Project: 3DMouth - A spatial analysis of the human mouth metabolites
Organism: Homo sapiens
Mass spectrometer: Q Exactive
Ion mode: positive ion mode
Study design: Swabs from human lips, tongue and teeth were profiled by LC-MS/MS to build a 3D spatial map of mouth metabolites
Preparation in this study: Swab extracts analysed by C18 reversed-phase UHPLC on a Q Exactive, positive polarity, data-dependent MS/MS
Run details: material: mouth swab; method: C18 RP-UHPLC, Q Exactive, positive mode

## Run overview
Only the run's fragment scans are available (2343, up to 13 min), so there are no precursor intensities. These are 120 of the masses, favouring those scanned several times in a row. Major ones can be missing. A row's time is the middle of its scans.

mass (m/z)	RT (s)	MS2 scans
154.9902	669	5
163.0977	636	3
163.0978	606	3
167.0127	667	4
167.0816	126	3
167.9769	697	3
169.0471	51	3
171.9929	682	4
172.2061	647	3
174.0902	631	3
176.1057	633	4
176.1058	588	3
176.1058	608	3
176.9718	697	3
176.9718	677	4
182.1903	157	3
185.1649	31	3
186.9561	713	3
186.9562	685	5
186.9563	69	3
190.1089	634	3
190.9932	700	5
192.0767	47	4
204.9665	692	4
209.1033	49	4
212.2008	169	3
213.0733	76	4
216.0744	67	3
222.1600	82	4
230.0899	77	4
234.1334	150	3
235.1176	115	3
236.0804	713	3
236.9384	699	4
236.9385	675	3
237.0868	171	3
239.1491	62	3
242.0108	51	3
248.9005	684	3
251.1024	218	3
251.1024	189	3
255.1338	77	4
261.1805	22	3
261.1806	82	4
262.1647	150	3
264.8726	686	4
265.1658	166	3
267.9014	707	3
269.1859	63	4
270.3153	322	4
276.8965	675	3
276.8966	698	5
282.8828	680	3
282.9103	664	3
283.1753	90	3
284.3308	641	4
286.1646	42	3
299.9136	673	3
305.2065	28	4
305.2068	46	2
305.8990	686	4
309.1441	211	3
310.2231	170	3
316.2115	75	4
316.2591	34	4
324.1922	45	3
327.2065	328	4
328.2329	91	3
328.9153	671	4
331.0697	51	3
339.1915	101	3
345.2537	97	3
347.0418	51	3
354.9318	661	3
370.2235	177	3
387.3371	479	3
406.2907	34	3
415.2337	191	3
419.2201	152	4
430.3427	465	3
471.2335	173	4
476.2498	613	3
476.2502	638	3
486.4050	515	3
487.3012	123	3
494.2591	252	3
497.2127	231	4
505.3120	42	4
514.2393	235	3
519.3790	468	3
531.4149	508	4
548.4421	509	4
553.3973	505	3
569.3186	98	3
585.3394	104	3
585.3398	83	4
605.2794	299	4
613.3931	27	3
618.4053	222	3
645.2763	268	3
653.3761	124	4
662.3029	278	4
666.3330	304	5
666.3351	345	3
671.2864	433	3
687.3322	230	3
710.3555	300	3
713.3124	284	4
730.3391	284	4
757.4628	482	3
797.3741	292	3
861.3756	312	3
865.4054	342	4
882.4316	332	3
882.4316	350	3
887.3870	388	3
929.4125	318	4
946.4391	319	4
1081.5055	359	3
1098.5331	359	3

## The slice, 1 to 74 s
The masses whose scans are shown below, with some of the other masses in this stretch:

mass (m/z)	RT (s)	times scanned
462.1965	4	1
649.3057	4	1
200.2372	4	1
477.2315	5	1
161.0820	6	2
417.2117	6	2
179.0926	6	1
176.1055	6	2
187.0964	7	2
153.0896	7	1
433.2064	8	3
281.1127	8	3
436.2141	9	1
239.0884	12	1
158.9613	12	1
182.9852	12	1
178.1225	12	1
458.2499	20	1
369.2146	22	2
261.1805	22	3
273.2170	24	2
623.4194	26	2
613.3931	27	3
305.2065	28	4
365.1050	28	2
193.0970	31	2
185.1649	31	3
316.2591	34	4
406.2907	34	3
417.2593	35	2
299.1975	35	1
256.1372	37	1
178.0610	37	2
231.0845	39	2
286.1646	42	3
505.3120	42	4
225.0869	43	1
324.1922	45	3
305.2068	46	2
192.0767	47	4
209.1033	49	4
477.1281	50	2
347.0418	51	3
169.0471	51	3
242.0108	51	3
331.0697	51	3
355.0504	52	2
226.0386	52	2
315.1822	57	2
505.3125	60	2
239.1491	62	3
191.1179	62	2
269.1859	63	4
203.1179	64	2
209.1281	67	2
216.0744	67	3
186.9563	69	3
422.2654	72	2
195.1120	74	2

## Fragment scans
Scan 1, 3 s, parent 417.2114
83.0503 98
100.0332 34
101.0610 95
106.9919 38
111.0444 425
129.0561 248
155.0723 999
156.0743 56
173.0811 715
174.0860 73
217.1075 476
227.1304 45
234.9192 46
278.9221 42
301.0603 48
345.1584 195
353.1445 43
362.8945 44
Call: Fragment formulas: 217.1075 C10H17O5+, 129.0561 C6H9O3+, 111.0444 C6H7O2+. Ion C20H33O9+, likely [M+H]+ of C20H32O9; structure open.
Ranked candidates for C20H32O9 [M+H]+: O=C1CCCCC(=O)OCCOCCOC(=O)CCCCC(=O)OCCCCO1 (in silico) (12%); CC1CCOC(=O)CCCCC(=O)OCCOCCOC(=O)CCCCC(=O)O1 (in silico) (3%); something else (85%)

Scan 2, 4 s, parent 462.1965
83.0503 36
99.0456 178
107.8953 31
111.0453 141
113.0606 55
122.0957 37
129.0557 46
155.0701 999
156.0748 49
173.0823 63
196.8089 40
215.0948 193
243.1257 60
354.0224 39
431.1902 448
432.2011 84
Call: By mass alone: 99.0456 C5H7O2+. Tentative formulas, best first: C20H32NO11+, score 0.30.

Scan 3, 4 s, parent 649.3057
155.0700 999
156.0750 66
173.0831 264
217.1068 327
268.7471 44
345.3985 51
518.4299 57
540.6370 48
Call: Tentative formulas, best first: C28H50NaO15+, score 0.25.

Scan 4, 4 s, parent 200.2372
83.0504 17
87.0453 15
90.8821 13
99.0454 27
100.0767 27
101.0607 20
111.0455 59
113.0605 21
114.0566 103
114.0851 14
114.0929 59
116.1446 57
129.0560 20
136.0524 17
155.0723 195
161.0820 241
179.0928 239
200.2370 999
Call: Tentative composition C13H30N+. This scan alone may not settle the call.

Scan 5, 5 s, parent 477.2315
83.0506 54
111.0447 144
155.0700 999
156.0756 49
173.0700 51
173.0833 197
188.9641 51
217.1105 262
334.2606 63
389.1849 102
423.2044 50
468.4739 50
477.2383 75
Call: Ion C22H37O11+, likely [M+H]+ of C22H36O11; structure open.
Ranked candidates for C22H36O11 [M+H]+: O=C1CCCCC(=O)OCCOCCOC(=O)CCCCC(=O)OCCOCCOCCO1 (in silico) (20%); something else (80%)

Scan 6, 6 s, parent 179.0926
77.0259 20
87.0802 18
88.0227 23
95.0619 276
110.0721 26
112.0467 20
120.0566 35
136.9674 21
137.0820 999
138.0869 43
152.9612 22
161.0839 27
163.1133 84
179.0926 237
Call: Precursor loses C2H2O to 137.0820. Peaks explained: 137.0820 C6H9N4+, 95.0619 C5H7N2+. Ion C8H11N4O+, likely [M+H]+ of C8H10N4O; structure open.

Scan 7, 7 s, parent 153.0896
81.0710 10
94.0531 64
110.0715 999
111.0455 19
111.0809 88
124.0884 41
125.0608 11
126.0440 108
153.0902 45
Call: Ion C9H13O2+, likely [M+H]+ of C9H12O2; structure open.
Ranked candidates for C9H12O2 [M+H]+: 3,5-Dimethoxytoluene, COc1cc(C)cc(OC)c1 (18%); Trimethylhydroquinone, Cc1cc(O)c(C)c(C)c1O (7%); 4-methyl-2-propylcyclopent-4-ene-1,3-dione, CCCC1C(=O)C=C(C)C1=O (7%); 1-(5-methoxycyclohexa-1,4-dien-1-yl)ethanone, COC1=CCC=C(C(C)=O)C1 (5%); something else (63%)

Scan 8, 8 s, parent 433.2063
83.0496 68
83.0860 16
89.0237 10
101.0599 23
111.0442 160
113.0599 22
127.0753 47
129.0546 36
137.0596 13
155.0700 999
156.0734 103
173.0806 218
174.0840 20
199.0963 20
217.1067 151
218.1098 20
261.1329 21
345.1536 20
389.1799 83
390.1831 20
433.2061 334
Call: [M+H]+ of C20H32O10; best candidate, uncertain: 1,4,7,14,17,20-hexaoxacyclohexacosane-8,13,21,26-tetrone, O=C1CCCCC(=O)OCCOCCOC(=O)CCCCC(=O)OCCOCCO1. Class: Carboxylic acids and derivatives.
Ranked candidates for C20H32O10 [M+H]+: 1,4,7,14,17,20-hexaoxacyclohexacosane-8,13,21,26-tetrone, O=C1CCCCC(=O)OCCOCCOC(=O)CCCCC(=O)OCCOCCO1 (67%); something else (33%)

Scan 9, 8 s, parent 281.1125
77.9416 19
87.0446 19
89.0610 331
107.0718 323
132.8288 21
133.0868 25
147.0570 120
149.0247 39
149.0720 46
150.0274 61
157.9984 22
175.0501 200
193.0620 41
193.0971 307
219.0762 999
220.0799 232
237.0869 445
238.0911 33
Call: By mass alone: 89.0610 C4H9O2+. Possible markers: 89.0610 (polyethylene glycol unit). Tentative formulas, best first: C13H17N2O5+, score 0.69. Top candidate: [M+H]+ of C13H16N2O5.

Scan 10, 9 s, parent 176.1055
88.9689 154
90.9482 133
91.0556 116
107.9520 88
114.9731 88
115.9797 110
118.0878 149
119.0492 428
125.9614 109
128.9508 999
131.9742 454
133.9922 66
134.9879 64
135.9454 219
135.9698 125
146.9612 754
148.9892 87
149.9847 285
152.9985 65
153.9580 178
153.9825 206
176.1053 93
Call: Tentative composition C11H14NO+. This scan alone may not settle the call. Some main peaks are unassigned, so the spectrum may be mixed.

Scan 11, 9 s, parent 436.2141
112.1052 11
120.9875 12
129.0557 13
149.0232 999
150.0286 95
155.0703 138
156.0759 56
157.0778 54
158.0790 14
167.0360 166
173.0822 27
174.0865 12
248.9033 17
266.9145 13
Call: Likely magnesium adduct ion: MgC16H34N3O9+. This scan alone may not settle the call.

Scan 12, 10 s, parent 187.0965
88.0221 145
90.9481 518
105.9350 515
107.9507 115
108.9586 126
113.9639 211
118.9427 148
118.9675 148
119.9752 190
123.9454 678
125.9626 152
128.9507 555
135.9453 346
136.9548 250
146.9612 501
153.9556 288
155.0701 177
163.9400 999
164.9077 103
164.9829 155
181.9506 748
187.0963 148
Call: Reads as inorganic or metal-containing ion.

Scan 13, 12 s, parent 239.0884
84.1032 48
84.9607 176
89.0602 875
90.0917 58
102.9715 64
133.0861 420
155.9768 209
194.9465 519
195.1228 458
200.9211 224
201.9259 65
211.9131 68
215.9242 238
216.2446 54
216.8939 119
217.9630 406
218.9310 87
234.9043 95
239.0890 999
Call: Tentative composition C10H16NaO5+. This ion alone may not settle the call. Some main peaks are unassigned, so the spectrum may be mixed.

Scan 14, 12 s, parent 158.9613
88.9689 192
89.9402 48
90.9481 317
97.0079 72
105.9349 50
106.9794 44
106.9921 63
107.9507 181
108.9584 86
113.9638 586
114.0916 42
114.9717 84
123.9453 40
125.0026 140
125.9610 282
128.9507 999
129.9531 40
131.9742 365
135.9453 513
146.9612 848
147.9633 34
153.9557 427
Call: Reads as salt cluster ion.

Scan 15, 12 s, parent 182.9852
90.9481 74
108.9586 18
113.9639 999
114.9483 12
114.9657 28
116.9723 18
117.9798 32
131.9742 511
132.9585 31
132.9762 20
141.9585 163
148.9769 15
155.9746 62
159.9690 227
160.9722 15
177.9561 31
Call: Reads as inorganic or metal-containing ion.

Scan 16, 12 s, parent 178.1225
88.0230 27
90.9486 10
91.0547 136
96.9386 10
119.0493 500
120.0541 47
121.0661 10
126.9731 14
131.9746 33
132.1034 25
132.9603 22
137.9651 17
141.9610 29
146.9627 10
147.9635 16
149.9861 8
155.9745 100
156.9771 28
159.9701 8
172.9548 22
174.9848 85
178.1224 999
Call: Precursor loses C3H9N to 119.0493. The ion is C11H16NO+. This scan alone may not settle the call.

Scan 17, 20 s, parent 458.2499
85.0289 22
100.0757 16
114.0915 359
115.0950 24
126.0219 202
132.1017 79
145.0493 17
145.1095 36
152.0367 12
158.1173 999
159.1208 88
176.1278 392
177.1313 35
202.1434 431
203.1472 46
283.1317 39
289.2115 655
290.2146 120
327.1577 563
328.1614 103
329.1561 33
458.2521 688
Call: Tentative formulas, best first: C21H36N3O8+, score 0.15.

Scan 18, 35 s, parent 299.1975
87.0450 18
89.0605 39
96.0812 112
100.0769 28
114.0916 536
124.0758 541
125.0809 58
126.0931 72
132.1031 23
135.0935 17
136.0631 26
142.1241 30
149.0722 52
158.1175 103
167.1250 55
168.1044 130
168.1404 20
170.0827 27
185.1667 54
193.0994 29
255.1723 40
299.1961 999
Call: By mass alone: 126.0931 C7H12NO+, 89.0605 C4H9O2+. Tentative formulas, best first: C15H27N2O4+, score 0.26.

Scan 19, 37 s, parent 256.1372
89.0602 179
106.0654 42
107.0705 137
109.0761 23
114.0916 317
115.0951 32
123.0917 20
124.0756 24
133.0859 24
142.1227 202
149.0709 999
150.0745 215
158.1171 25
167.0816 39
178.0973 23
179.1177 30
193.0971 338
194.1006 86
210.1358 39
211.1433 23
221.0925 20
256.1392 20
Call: Tentative composition C12H19N2O4+. The selected precursor is its M+1 isotope peak.

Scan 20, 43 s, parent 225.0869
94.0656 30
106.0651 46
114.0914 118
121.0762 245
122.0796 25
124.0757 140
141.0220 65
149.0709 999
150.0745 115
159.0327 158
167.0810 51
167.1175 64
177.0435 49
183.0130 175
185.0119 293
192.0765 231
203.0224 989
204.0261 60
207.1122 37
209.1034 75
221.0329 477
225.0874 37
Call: Peaks explained: 149.0709 C8H9N2O+, 124.0757 C7H10NO+, 121.0762 C7H9N2+. Ion C10H13N2O4+, likely [M+H]+ of C10H12N2O4; structure open. Some main peaks are unassigned, so the spectrum may be mixed.

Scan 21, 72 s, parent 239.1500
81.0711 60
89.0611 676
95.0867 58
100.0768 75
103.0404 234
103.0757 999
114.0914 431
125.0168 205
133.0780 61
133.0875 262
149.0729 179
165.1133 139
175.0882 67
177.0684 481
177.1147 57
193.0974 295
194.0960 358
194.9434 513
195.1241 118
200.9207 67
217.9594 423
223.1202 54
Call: [M+H]+ of C10H22O6; best candidate, uncertain: pentaethylene glycol, OCCOCCOCCOCCOCCO.

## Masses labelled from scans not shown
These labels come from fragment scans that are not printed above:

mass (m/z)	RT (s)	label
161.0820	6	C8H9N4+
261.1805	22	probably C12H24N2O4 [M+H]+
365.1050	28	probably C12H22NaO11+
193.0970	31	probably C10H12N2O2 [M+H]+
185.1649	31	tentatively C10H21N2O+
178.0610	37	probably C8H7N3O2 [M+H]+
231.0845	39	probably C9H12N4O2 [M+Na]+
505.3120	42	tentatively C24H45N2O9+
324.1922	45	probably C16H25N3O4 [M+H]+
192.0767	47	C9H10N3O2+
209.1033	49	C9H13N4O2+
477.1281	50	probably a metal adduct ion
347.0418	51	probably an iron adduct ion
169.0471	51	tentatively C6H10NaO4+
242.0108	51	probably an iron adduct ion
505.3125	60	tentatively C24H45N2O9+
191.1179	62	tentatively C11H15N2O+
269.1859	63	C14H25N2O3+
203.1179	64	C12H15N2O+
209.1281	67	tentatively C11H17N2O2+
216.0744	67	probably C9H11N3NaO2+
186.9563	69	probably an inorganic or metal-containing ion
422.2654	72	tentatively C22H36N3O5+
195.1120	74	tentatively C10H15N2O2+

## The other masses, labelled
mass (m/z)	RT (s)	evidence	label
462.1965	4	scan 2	unassigned
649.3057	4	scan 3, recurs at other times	unassigned (perhaps background, or a peak's tail)
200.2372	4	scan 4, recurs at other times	tentatively C13H30N+ (perhaps background, or a peak's tail)
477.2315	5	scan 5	probably C22H36O11 [M+H]+
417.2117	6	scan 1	probably C20H32O9 [M+H]+
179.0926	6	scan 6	probably C8H10N4O [M+H]+
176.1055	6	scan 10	tentatively C11H14NO+ (the spectrum may be mixed)
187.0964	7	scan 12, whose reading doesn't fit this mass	unassigned
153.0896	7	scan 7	probably C9H12O2 [M+H]+
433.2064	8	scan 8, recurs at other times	tentatively 1,4,7,14,17,20-hexaoxacyclohexacosane-8,13,21,26-tetrone, C20H32O10 [M+H]+, usually a lab contaminant (perhaps background, or a peak's tail)
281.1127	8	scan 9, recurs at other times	unassigned (perhaps background, or a peak's tail)
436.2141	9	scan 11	probably a magnesium adduct ion
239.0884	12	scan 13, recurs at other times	tentatively C10H16NaO5+ (the spectrum may be mixed) (perhaps background, or a peak's tail)
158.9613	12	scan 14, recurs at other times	probably a salt cluster ion (perhaps background, or a peak's tail)
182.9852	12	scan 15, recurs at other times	probably an inorganic or metal-containing ion (perhaps background, or a peak's tail)
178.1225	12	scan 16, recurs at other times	probably C11H16NO+ (perhaps background, or a peak's tail)
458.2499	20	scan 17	unassigned
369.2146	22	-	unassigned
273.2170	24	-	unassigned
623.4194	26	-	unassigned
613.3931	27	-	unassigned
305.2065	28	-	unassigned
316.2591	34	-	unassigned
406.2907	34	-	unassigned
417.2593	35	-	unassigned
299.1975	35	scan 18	unassigned
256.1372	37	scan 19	perhaps an isotope peak of C12H19N2O4+
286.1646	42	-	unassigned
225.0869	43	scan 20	probably C10H12N2O4 [M+H]+ (the spectrum may be mixed)
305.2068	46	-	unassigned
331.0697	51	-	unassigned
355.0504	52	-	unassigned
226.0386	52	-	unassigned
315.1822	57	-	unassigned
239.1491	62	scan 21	tentatively pentaethylene glycol, C10H22O6 [M+H]+, usually a lab contaminant